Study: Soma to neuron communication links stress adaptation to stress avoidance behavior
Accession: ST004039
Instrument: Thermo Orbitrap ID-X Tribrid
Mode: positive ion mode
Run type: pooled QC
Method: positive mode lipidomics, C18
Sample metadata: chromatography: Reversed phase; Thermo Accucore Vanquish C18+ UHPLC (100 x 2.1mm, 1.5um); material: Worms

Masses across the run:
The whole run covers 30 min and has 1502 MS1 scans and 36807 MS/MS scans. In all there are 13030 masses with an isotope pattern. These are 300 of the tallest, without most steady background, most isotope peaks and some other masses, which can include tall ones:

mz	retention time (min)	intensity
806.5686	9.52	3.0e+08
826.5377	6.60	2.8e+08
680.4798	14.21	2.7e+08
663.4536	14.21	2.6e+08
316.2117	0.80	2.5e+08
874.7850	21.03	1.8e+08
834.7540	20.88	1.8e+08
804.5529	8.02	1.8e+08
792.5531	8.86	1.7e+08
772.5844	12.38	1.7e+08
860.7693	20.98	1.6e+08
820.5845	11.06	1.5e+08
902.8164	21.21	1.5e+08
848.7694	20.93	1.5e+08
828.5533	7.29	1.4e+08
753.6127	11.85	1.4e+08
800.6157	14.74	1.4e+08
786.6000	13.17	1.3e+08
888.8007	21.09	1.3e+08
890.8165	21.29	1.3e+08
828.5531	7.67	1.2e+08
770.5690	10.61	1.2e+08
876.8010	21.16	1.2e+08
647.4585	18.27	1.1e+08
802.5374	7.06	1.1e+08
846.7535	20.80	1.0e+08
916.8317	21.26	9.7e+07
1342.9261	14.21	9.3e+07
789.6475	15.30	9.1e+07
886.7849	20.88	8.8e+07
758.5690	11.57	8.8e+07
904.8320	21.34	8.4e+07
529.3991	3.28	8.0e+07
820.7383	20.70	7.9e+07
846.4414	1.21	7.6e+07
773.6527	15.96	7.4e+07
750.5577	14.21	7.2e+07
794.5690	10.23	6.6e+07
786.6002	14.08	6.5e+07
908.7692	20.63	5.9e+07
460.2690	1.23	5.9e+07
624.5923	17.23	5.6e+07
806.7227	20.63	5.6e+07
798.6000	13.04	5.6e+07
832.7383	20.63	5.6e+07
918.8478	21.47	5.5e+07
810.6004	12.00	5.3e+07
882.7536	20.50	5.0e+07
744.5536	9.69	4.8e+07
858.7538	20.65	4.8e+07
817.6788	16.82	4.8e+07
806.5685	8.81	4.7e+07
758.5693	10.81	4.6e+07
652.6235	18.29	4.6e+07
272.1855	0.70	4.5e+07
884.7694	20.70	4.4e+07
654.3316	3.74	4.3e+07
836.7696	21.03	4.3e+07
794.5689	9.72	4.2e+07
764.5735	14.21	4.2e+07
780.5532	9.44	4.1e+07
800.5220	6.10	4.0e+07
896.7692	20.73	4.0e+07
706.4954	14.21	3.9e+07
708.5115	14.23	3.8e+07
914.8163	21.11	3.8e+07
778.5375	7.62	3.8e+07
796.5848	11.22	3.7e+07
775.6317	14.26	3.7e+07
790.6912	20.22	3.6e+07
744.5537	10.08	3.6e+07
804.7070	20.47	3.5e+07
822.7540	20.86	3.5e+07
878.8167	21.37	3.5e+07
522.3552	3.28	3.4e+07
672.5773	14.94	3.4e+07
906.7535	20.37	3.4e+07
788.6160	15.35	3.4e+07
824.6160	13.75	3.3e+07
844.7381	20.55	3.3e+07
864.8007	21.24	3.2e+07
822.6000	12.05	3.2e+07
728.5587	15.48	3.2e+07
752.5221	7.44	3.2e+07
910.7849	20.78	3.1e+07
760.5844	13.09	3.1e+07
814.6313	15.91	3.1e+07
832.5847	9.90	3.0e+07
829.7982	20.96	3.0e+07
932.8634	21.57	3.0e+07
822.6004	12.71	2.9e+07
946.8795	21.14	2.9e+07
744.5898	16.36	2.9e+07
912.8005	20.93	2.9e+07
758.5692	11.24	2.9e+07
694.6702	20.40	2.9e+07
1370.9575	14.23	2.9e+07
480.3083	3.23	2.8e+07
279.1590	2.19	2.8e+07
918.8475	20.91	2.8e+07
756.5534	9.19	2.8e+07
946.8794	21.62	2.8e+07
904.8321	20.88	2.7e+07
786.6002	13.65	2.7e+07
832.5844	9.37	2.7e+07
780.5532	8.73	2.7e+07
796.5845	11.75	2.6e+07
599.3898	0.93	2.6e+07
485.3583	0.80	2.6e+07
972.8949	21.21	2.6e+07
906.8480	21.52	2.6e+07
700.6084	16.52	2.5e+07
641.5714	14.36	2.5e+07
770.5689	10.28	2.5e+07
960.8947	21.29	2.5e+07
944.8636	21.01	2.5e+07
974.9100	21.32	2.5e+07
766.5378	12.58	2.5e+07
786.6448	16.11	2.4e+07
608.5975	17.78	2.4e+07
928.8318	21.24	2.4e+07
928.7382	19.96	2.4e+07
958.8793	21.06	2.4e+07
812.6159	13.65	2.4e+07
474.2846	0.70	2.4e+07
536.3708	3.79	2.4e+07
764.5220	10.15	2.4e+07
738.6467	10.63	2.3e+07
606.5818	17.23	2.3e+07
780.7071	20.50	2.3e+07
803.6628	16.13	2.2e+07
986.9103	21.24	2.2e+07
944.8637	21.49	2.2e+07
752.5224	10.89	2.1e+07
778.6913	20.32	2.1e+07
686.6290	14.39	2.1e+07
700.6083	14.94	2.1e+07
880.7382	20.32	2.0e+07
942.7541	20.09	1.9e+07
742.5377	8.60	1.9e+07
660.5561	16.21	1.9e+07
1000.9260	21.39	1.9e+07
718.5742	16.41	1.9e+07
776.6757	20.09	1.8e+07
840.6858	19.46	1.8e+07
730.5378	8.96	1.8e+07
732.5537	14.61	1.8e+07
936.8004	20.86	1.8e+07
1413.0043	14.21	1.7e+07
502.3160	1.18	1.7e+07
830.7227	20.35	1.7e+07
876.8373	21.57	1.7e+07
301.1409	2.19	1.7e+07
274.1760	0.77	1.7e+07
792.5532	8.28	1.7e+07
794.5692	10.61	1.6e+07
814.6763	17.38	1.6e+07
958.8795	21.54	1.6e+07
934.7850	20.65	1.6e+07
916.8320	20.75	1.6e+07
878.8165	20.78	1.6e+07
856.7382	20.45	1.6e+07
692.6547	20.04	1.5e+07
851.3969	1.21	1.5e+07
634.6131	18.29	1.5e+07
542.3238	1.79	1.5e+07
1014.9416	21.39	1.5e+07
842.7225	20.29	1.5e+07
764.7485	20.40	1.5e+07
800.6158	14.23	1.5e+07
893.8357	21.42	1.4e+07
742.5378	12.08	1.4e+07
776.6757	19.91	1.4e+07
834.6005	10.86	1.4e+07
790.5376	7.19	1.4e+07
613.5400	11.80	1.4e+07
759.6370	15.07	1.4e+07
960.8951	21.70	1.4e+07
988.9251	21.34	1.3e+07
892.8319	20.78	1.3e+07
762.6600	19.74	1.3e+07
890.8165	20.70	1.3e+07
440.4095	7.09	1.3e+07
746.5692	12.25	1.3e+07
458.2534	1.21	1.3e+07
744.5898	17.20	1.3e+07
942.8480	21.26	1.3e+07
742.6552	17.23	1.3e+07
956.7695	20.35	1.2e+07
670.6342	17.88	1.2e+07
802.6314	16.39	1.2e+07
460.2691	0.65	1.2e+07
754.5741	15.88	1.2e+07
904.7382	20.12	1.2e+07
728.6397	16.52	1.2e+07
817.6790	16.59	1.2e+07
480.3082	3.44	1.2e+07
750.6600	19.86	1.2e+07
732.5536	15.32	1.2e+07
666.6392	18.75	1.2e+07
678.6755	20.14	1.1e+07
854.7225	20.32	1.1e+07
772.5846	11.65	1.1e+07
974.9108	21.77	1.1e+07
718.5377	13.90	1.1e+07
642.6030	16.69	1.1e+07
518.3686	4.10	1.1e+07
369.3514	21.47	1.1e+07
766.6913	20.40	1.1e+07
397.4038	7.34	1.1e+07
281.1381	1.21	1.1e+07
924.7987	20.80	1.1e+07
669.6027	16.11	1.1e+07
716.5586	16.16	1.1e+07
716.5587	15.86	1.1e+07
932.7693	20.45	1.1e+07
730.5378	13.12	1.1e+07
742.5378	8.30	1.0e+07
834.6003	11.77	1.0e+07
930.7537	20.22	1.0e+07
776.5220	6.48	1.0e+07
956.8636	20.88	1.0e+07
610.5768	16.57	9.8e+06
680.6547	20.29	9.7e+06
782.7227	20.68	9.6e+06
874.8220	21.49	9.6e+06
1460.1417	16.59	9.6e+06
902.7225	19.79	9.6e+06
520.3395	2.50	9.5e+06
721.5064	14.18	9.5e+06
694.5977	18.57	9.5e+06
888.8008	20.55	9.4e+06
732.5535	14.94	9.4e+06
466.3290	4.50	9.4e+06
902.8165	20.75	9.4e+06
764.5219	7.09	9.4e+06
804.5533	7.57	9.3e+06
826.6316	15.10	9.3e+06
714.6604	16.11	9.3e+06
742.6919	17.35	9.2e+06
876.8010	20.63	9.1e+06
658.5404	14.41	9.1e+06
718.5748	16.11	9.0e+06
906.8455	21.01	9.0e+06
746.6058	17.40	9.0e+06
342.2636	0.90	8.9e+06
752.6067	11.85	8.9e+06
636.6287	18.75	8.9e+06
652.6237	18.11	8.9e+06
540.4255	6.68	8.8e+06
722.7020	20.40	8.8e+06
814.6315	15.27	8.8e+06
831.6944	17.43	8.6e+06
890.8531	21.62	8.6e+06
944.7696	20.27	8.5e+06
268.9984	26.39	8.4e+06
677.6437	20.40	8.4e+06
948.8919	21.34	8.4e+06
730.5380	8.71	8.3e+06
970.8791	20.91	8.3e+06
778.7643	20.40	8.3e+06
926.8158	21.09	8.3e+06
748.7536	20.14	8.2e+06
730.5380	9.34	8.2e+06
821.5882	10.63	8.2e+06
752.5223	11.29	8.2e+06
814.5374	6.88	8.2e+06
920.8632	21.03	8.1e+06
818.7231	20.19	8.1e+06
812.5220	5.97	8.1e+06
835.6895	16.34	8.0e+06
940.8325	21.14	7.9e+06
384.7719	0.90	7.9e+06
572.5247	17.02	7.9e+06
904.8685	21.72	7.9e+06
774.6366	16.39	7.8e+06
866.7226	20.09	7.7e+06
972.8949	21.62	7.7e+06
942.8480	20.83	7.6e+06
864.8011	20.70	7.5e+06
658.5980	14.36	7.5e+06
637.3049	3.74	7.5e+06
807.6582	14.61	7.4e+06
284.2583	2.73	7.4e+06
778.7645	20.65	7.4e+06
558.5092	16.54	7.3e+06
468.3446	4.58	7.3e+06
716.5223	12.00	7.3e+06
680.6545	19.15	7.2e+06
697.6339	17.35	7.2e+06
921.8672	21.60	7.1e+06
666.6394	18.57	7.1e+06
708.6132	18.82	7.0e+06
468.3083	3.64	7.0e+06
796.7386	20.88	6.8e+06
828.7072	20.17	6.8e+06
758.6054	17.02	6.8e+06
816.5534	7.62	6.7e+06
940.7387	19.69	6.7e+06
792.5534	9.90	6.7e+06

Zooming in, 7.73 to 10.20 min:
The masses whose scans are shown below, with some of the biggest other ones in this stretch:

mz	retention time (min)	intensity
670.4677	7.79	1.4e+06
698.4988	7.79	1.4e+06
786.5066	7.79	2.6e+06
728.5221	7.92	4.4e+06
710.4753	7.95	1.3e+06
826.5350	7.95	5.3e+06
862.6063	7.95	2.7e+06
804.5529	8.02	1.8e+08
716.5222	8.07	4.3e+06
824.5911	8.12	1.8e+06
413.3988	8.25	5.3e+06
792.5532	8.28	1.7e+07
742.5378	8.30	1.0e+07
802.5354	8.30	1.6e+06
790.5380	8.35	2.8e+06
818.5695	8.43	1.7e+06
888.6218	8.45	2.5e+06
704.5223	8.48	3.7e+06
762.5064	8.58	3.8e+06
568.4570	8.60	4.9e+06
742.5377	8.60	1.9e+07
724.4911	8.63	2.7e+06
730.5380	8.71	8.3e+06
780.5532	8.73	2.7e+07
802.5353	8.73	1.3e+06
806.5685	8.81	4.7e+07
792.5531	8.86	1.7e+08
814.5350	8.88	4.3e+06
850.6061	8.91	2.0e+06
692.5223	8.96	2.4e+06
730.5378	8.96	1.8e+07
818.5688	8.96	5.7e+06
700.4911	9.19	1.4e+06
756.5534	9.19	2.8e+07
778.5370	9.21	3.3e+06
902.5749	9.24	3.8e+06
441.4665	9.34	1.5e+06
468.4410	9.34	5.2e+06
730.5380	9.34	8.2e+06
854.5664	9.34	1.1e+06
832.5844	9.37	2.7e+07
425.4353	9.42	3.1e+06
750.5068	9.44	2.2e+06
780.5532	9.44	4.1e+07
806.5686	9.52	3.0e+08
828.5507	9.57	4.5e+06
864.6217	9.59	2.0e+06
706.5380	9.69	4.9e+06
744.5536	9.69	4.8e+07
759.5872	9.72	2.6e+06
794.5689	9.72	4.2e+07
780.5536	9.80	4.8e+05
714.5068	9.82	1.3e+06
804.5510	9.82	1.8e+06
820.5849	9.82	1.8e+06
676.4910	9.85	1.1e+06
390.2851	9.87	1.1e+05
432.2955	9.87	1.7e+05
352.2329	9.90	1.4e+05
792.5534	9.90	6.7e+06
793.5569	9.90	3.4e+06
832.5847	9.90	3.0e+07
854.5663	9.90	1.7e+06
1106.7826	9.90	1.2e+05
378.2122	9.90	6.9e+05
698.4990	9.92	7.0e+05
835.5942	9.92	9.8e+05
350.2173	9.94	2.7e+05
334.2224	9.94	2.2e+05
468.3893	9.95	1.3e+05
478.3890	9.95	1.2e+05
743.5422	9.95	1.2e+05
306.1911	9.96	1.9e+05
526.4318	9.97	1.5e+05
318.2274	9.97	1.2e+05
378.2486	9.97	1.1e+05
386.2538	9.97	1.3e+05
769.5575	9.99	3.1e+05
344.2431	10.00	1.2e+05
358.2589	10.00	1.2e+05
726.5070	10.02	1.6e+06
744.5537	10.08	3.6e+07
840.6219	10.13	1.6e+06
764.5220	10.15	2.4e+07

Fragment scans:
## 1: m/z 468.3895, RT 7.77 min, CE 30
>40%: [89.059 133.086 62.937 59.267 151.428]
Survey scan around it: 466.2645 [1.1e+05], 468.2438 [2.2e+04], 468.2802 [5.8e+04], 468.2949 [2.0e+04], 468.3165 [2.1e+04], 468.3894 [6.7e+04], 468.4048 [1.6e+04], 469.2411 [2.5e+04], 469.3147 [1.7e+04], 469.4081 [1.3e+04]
Best ion formula, uncertain: C24H54NO7+. This scan alone may not settle the call. Confidence 0.70. The spectrum may be mixed.
Chance of each structure for C24H50O7 [M+NH4]+:
- 0.18 Hexaethylene glycol monododecyl ether, CCCCCCCCCCCCOCCOCCOCCOCCOCCOCCO
- 0.82 none of these

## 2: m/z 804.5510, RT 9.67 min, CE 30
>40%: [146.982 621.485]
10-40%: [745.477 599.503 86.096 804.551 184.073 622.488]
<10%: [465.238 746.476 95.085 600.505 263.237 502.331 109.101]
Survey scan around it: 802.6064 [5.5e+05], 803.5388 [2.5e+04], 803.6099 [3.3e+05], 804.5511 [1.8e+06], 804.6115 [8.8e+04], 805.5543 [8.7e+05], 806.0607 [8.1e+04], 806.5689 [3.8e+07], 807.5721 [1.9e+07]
Likely formula C44H80NO8P ([M+Na]+, ion C44H80NNaO8P+). Confidence 0.92.
Peaks:
- 86.096: C5H12N+
- 146.982: C2H5NaO4P+
- 465.238: C23H39NaO6P+
- 599.503: C39H67O4+
- 745.477: C41H71NaO8P+ (loss of C3H9N)
- 804.551: C44H80NNaO8P+ precursor

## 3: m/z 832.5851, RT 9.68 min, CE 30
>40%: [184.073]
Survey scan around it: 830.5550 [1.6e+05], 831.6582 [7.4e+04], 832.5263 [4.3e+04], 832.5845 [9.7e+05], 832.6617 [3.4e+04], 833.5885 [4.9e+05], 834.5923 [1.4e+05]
Likely formula C48H82NO8P ([M+H]+, ion C48H83NO8P+). Confidence 0.99.
Peaks:
- 184.073: C5H15NO4P+

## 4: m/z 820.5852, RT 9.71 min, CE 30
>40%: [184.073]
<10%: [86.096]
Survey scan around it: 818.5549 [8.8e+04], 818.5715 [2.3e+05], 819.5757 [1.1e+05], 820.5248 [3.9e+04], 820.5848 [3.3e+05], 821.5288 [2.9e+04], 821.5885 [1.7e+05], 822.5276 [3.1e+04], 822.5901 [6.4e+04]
Ion formula C47H83NO8P+; adduct and structure open. Confidence 0.99. Likely class: Glycerophospholipids.
Peaks:
- 86.096: C5H12N+
- 184.073: C5H15NO4P+

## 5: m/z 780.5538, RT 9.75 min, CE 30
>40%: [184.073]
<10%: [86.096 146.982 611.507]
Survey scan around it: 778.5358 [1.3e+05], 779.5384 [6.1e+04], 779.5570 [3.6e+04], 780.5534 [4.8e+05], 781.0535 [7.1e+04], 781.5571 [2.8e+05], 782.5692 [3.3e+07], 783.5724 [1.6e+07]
Likely formula C44H78NO8P ([M+H]+, ion C44H79NO8P+). Confidence 0.99.
Peaks:
- 86.096: C5H12N+
- 184.073: C5H15NO4P+

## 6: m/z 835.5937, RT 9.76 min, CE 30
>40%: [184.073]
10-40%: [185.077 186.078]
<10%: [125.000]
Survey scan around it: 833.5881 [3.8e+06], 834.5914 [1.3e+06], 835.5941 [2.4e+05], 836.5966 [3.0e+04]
Best ion formula, uncertain: C47H84N2O8P+. This ion alone may not settle the call. Confidence 0.61.
Peaks:
- 184.073: C5H15NO4P+

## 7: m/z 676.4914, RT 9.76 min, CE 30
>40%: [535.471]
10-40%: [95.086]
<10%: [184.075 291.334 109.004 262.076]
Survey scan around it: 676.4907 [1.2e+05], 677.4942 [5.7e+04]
Ion formula C36H71NO8P+; adduct and structure open. Confidence 1.00.
Peaks:
- 95.086: C7H11+
- 109.004: C2H6O3P+
- 184.075: C12H10NO+
- 535.471: C34H63O4+ (loss of C2H8NO4P)

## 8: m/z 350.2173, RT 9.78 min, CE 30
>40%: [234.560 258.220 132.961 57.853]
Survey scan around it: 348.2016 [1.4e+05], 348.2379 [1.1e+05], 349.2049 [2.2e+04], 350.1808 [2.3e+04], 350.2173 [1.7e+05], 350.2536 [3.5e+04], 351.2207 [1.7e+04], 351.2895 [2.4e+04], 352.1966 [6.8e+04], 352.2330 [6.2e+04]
Best ion formula, uncertain: C16H32NO7+. This ion alone may not settle the call. Much of the strong signal is not assigned to this ion.

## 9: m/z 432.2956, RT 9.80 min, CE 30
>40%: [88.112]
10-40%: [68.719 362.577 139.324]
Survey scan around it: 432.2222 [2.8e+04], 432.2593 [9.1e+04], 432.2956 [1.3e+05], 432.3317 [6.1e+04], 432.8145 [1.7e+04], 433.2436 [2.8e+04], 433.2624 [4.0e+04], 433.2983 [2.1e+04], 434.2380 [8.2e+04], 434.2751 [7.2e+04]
Best ion formula, uncertain: C22H42NO7+. This scan alone may not settle the call. Much of the strong signal is not assigned to this ion. The spectrum may be mixed.

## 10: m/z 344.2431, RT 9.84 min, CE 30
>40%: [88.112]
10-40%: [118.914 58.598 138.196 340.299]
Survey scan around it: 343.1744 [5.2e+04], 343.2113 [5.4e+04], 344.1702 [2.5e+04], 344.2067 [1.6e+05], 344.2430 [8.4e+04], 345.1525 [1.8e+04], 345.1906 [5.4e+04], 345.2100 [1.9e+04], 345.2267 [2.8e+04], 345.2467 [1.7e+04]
Best ion formula, uncertain: C18H34NO5+. Much of the strong signal is not assigned to this ion. The spectrum may be mixed.

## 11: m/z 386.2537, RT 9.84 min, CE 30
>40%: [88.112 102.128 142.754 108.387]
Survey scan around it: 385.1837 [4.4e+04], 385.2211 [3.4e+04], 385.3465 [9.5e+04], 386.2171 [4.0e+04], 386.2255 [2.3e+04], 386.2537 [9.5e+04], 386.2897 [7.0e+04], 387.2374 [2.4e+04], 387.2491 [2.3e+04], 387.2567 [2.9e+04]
Best ion formula, uncertain: C20H36NO6+. This scan alone may not settle the call. Confidence 0.71. The spectrum may be mixed.
Peaks:
- 88.112: C5H14N+
- 102.128: C6H16N+

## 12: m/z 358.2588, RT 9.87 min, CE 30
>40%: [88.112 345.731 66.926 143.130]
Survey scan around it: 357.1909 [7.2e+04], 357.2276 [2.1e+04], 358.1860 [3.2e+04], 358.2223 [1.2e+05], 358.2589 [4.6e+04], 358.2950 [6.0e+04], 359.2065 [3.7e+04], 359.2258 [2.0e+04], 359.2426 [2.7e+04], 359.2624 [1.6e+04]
Best ion formula, uncertain: C19H36NO5+. This scan alone may not settle the call. Confidence 0.85. The spectrum may be mixed.
Peaks:
- 88.112: C5H14N+

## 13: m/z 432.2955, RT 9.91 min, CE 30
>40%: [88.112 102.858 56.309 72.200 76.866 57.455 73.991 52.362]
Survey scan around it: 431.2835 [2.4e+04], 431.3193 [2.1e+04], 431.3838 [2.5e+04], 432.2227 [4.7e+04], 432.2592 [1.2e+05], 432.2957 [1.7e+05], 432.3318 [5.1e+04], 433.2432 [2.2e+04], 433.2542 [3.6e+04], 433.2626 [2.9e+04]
Best ion formula, uncertain: C22H42NO7+. This scan alone may not settle the call. Much of the strong signal is not assigned to this ion. The spectrum may be mixed.

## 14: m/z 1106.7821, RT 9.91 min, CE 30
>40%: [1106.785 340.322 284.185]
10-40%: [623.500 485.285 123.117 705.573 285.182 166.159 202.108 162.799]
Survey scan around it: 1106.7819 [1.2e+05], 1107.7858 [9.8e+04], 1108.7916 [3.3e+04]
By mass alone: 166.159 C11H20N+, 123.117 C9H15+.

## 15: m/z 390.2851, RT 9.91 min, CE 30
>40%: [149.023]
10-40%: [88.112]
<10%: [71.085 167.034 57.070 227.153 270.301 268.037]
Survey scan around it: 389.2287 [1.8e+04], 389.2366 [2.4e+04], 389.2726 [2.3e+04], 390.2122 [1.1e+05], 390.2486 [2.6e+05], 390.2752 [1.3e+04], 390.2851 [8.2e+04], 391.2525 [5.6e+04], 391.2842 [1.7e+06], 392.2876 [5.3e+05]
Best ion formula, uncertain: C20H40NO6+. This ion alone may not settle the call. Confidence 0.69. The spectrum may be mixed.
Peaks:
- 57.070: C4H9+
- 71.085: C5H11+
- 88.112: C5H14N+
- 149.023: C8H5O3+
- 167.034: C8H7O4+

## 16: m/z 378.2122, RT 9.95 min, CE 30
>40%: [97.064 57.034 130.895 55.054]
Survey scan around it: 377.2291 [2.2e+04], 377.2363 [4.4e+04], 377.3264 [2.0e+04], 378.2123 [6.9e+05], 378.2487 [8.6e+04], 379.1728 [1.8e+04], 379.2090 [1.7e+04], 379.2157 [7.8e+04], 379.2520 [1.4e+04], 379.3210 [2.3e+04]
Best ion formula, uncertain: C17H32NO8+. This scan alone may not settle the call. Confidence 0.89.
Peaks:
- 55.054: C4H7+
- 57.034: C3H5O+
- 97.064: C6H9O+

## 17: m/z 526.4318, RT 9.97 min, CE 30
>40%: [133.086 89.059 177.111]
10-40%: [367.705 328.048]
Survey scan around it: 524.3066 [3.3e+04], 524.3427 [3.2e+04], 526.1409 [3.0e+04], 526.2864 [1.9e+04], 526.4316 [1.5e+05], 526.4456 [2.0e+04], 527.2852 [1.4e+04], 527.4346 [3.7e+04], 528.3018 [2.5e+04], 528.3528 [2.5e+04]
Likely formula C27H56O8 ([M+NH4]+, ion C27H60NO8+). This scan alone may not settle the call. Confidence 0.86.
Chance of each structure for C27H56O8 [M+NH4]+:
- 0.22 CCCCCCCCCCCCCOCCOCCOCCOCCOCCOCCOCCO
- 0.06 CC(C)CCCCCCCCCCOCCOCCOCCOCCOCCOCCOCCO
- 0.03 CCCCCCCCCCCC(C)OCCOCCOCCOCCOCCOCCOCCO (in silico)
- 0.69 none of these

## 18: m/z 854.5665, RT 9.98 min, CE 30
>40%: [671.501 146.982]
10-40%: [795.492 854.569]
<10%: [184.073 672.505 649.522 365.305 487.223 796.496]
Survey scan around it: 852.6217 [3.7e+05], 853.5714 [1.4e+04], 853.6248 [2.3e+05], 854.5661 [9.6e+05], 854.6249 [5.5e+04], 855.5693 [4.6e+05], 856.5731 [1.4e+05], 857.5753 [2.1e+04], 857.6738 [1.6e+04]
This mass peaks at the same time as that of scan 3, and the two masses fit one molecule, C48H82NO8P, as [M+H]+ there and [M+Na]+ here. So this ion is probably C48H82NNaO8P+.
Peaks:
- 146.982: C2H5NaO4P+
- 795.492: C45H73NaO8P+ (loss of C3H9N)
- 854.569: C48H82NNaO8P+ precursor

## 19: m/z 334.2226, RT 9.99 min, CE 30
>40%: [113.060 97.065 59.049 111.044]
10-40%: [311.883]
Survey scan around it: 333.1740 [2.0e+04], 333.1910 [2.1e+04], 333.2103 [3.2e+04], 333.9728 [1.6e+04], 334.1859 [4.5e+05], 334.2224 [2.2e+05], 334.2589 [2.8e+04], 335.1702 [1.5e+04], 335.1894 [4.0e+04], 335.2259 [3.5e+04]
Best ion formula, uncertain: C16H32NO6+. Confidence 0.52. The spectrum may be mixed.
Peaks:
- 59.049: C3H7O+
- 97.065: C6H9O+
- 111.044: C6H7O2+
- 113.060: C6H9O2+

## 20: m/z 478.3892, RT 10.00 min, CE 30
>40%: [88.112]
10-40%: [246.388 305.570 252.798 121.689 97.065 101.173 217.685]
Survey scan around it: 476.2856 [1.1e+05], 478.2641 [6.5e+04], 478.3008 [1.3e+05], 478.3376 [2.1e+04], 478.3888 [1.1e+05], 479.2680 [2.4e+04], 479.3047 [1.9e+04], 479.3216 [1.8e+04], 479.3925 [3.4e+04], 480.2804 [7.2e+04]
Best ion formula, uncertain: C29H52NO4+. Much of the strong signal is not assigned to this ion. The spectrum may be mixed.

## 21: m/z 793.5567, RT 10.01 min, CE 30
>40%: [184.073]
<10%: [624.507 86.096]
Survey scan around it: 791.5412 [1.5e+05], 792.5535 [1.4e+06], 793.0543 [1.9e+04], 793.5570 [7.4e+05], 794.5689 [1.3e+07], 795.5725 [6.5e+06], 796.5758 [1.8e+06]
[M+H]+ of C45H78NO8P; a weak lead is PE-NMe2(18:2(9Z,12Z)/20:4(8Z,11Z,14Z,17Z)), CCC=CCC=CCC=CCC=CCCCCCCC(=O)OC(COC(=O)CCCCCCCC=CCC=CCCCCC)COP(=O)(O)OCCN(C)C or something close to it. What was isolated is the M+1 isotope of that ion. Confidence 0.52.

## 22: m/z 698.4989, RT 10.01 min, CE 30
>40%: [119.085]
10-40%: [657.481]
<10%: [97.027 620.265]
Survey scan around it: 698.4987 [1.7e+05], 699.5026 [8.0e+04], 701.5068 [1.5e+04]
Best ion formula, uncertain: C42H68NO7+. Confidence 0.51.
Peaks:
- 119.085: C9H11+

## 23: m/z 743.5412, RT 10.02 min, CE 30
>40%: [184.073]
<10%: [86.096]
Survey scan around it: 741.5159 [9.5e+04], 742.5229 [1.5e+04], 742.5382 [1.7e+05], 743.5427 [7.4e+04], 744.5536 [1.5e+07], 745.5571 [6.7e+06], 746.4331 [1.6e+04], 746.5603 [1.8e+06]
Ion formula C41H77NO8P+; adduct and structure open. Confidence 0.97. Likely class: Glycerophospholipids. What was isolated is the M+1 isotope of that ion.

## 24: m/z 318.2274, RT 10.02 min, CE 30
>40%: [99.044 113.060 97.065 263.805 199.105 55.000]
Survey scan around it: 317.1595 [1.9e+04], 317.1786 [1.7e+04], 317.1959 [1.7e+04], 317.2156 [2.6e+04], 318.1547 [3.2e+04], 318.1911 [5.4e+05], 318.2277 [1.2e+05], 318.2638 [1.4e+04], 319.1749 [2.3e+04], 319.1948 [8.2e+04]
Best ion formula, uncertain: C16H32NO5+. Confidence 0.77. The spectrum may be mixed.
Peaks:
- 97.065: C6H9O+
- 99.044: C5H7O2+
- 113.060: C6H9O2+

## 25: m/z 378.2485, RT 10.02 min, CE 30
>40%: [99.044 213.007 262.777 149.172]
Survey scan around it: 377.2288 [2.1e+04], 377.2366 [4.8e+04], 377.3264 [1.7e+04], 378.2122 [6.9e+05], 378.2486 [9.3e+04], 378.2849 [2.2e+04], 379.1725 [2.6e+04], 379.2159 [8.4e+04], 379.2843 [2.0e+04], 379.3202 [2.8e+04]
Best ion formula, uncertain: C18H36NO7+. Much of the strong signal is not assigned to this ion. The spectrum may be mixed.

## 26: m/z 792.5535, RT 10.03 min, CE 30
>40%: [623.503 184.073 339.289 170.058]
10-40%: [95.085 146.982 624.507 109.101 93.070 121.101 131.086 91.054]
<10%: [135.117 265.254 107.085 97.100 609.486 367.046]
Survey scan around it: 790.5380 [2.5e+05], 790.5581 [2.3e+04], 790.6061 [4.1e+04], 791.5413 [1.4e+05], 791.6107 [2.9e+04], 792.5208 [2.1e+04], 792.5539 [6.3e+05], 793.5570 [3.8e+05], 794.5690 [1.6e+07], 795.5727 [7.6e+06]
Likely formula C45H78NO8P ([M+H]+, ion C45H79NO8P+). Confidence 0.98.
Chance of each structure for C45H78NO8P [M+H]+:
- 0.07 PE-NMe2(20:5(5Z,8Z,11Z,14Z,17Z)/18:1(9Z)), CCC=CCC=CCC=CCC=CCC=CCCCC(=O)OCC(COP(=O)(O)OCCN(C)C)OC(=O)CCCCCCCC=CCCCCCCCC
- 0.05 PE-NMe2(18:1(9Z)/20:5(5Z,8Z,11Z,14Z,17Z)), CCC=CCC=CCC=CCC=CCC=CCCCC(=O)OC(COC(=O)CCCCCCCC=CCCCCCCCC)COP(=O)(O)OCCN(C)C
- 0.88 none of these
Peaks:
- 91.054: C7H7+
- 93.070: C7H9+
- 95.085: C7H11+
- 97.100: C7H13+
- 107.085: C8H11+
- 109.101: C8H13+
- 121.101: C9H13+
- 131.086: C10H11+
- 135.117: C10H15+
- 170.058: C4H13NO4P+
- 184.073: C5H15NO4P+
- 339.289: C21H39O3+
- 623.503: C41H67O4+ (loss of C4H12NO4P)

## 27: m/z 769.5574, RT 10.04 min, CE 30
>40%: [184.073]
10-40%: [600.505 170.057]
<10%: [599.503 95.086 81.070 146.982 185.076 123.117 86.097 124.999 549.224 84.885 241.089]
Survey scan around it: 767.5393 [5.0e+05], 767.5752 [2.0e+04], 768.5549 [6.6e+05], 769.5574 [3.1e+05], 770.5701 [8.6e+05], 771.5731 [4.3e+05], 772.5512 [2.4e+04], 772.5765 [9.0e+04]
[M+H]+ of C43H78NO8P; a weak lead is CCCCCC=CCC=CCC=CCCCCC(=O)OC(COC(=O)CCCCCCCCCC=CCCCCCC)COP(=O)(O)OCCN(C)C or something close to it. What was isolated is the M+1 isotope of that ion. Confidence 0.52.

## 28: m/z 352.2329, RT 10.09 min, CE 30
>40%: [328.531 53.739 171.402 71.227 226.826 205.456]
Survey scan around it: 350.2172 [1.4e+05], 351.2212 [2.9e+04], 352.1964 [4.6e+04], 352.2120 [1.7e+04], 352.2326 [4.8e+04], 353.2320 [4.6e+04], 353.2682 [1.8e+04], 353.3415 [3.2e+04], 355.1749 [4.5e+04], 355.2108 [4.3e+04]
Ion formula C16H34NO7+; adduct and structure open. This ion alone may not settle the call. Much of the strong signal is not assigned to this ion. The spectrum may be mixed.

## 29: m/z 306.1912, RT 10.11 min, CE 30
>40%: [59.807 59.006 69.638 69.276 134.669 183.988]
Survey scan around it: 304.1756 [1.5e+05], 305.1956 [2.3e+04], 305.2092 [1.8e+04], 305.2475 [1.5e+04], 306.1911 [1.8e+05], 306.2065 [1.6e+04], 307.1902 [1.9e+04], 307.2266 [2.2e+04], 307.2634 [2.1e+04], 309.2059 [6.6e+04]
Best ion formula, uncertain: C14H28NO6+. This scan alone may not settle the call. Much of the strong signal is not assigned to this ion.

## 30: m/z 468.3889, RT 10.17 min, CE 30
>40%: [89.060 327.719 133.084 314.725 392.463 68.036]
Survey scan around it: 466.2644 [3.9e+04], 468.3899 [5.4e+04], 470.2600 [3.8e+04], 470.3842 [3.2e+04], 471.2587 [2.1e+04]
Ion formula C24H54NO7+; adduct and structure open. This scan alone may not settle the call. Much of the strong signal is not assigned to this ion.

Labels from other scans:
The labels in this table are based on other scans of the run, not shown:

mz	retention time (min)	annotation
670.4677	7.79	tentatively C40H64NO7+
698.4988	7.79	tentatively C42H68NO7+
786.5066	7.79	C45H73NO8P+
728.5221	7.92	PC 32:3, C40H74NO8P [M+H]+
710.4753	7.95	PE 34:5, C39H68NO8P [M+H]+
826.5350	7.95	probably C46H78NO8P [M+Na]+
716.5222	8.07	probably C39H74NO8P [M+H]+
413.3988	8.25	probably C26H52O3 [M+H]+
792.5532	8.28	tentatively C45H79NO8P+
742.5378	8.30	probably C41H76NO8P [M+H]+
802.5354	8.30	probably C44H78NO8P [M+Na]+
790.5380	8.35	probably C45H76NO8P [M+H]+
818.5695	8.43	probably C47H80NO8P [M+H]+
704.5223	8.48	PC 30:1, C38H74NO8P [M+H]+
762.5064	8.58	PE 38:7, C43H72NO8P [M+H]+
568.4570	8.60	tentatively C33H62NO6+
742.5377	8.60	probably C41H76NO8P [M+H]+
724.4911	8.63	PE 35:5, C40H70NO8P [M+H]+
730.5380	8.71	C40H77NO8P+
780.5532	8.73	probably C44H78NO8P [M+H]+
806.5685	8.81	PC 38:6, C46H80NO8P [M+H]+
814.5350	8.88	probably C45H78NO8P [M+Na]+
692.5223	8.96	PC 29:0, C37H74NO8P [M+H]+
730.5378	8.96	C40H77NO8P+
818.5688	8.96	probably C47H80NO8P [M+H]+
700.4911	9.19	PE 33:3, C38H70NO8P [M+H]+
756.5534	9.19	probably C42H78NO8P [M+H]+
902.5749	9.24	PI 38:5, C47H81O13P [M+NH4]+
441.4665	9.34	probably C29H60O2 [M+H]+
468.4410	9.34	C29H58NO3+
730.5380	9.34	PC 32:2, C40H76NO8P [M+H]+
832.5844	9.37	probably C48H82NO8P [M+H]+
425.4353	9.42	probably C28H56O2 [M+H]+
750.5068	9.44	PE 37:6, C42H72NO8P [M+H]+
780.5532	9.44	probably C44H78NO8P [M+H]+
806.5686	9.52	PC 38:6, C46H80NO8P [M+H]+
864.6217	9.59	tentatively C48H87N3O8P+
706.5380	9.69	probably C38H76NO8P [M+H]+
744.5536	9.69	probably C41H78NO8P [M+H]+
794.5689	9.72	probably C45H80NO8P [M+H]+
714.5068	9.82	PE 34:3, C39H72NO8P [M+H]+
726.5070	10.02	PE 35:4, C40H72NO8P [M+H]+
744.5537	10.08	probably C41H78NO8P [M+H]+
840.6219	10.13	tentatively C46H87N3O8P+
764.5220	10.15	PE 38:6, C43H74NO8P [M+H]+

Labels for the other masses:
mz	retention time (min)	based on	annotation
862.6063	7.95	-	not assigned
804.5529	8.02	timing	probably [M+H]+ of the molecule that gives 826.5350 (C46H78NO8P)
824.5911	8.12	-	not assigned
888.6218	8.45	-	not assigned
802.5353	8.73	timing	probably [M+Na]+ of the molecule that gives 780.5532 (C44H78NO8P)
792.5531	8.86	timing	probably [M+H]+ of the molecule that gives 814.5350 (C45H78NO8P)
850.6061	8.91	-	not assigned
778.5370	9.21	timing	probably [M+Na]+ of the molecule that gives 756.5534 (C42H78NO8P)
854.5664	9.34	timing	probably [M+Na]+ of the molecule that gives 832.5844 (C48H82NO8P)
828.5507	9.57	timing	probably [M+Na]+ of the molecule that gives 806.5686 (PC 38:6)
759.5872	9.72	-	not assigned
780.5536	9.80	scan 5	probably C44H78NO8P [M+H]+
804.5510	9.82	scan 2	probably C44H80NO8P [M+Na]+
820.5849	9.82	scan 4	C47H83NO8P+
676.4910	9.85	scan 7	C36H71NO8P+
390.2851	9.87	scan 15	tentatively C20H40NO6+ (the spectrum may be mixed)
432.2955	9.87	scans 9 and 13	tentatively C22H42NO7+ (the spectrum may be mixed)
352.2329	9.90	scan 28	probably C16H34NO7+ (the spectrum may be mixed)
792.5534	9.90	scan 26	probably C45H78NO8P [M+H]+
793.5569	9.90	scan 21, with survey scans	probably an isotope peak of 792.5534
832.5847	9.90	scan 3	probably C48H82NO8P [M+H]+
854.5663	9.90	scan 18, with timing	probably [M+Na]+ of the molecule that gives 832.5847 (C48H82NO8P)
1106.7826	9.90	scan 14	not assigned
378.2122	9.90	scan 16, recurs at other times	tentatively C17H32NO8+ (perhaps background, or a peak's tail)
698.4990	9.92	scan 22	tentatively C42H68NO7+
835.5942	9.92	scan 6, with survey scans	probably an isotope peak of 832.5847, and not the ion that its scan alone suggests
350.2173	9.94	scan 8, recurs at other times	tentatively C16H32NO7+ (the spectrum may be mixed) (perhaps background, or a peak's tail)
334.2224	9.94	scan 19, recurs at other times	tentatively C16H32NO6+ (the spectrum may be mixed) (perhaps background, or a peak's tail)
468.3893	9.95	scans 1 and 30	tentatively C24H54NO7+ (the spectrum may be mixed)
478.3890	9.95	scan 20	tentatively C29H52NO4+ (the spectrum may be mixed)
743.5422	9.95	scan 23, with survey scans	probably an isotope peak of 742.5386
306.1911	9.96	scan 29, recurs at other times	tentatively C14H28NO6+ (the spectrum may be mixed) (perhaps background, or a peak's tail)
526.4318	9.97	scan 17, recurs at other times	probably C27H56O8 [M+NH4]+ (perhaps background, or a peak's tail)
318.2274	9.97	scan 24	tentatively C16H32NO5+ (the spectrum may be mixed)
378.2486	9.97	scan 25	tentatively C18H36NO7+ (the spectrum may be mixed)
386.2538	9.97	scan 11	tentatively C20H36NO6+ (the spectrum may be mixed)
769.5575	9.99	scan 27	perhaps an isotope peak of C43H79NO8P+
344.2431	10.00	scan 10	tentatively C18H34NO5+ (the spectrum may be mixed)
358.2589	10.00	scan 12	tentatively C19H36NO5+ (the spectrum may be mixed)

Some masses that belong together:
- At 7.95 min, 2 masses probably come from one molecule, C46H78NO8P: 826.5350 [M+Na]+ and 804.5529 [M+H]+.
- At 8.73 min, 2 masses probably come from one molecule, C44H78NO8P: 780.5532 [M+H]+ and 802.5353 [M+Na]+.
- At 8.88 min, 2 masses probably come from one molecule, C45H78NO8P: 814.5350 [M+Na]+ and 792.5531 [M+H]+.
- At 9.19 min, 2 masses probably come from one molecule, C42H78NO8P: 756.5534 [M+H]+ and 778.5370 [M+Na]+.
- At 9.37 min, 2 masses probably come from one molecule, C48H82NO8P: 832.5844 [M+H]+ and 854.5664 [M+Na]+.
- At 9.52 min, 2 masses probably come from one molecule, PC 38:6 (C46H80NO8P): 806.5686 [M+H]+ and 828.5507 [M+Na]+.
- At 9.90 min, 2 masses probably come from one molecule, C48H82NO8P: 832.5847 [M+H]+ and 854.5663 [M+Na]+.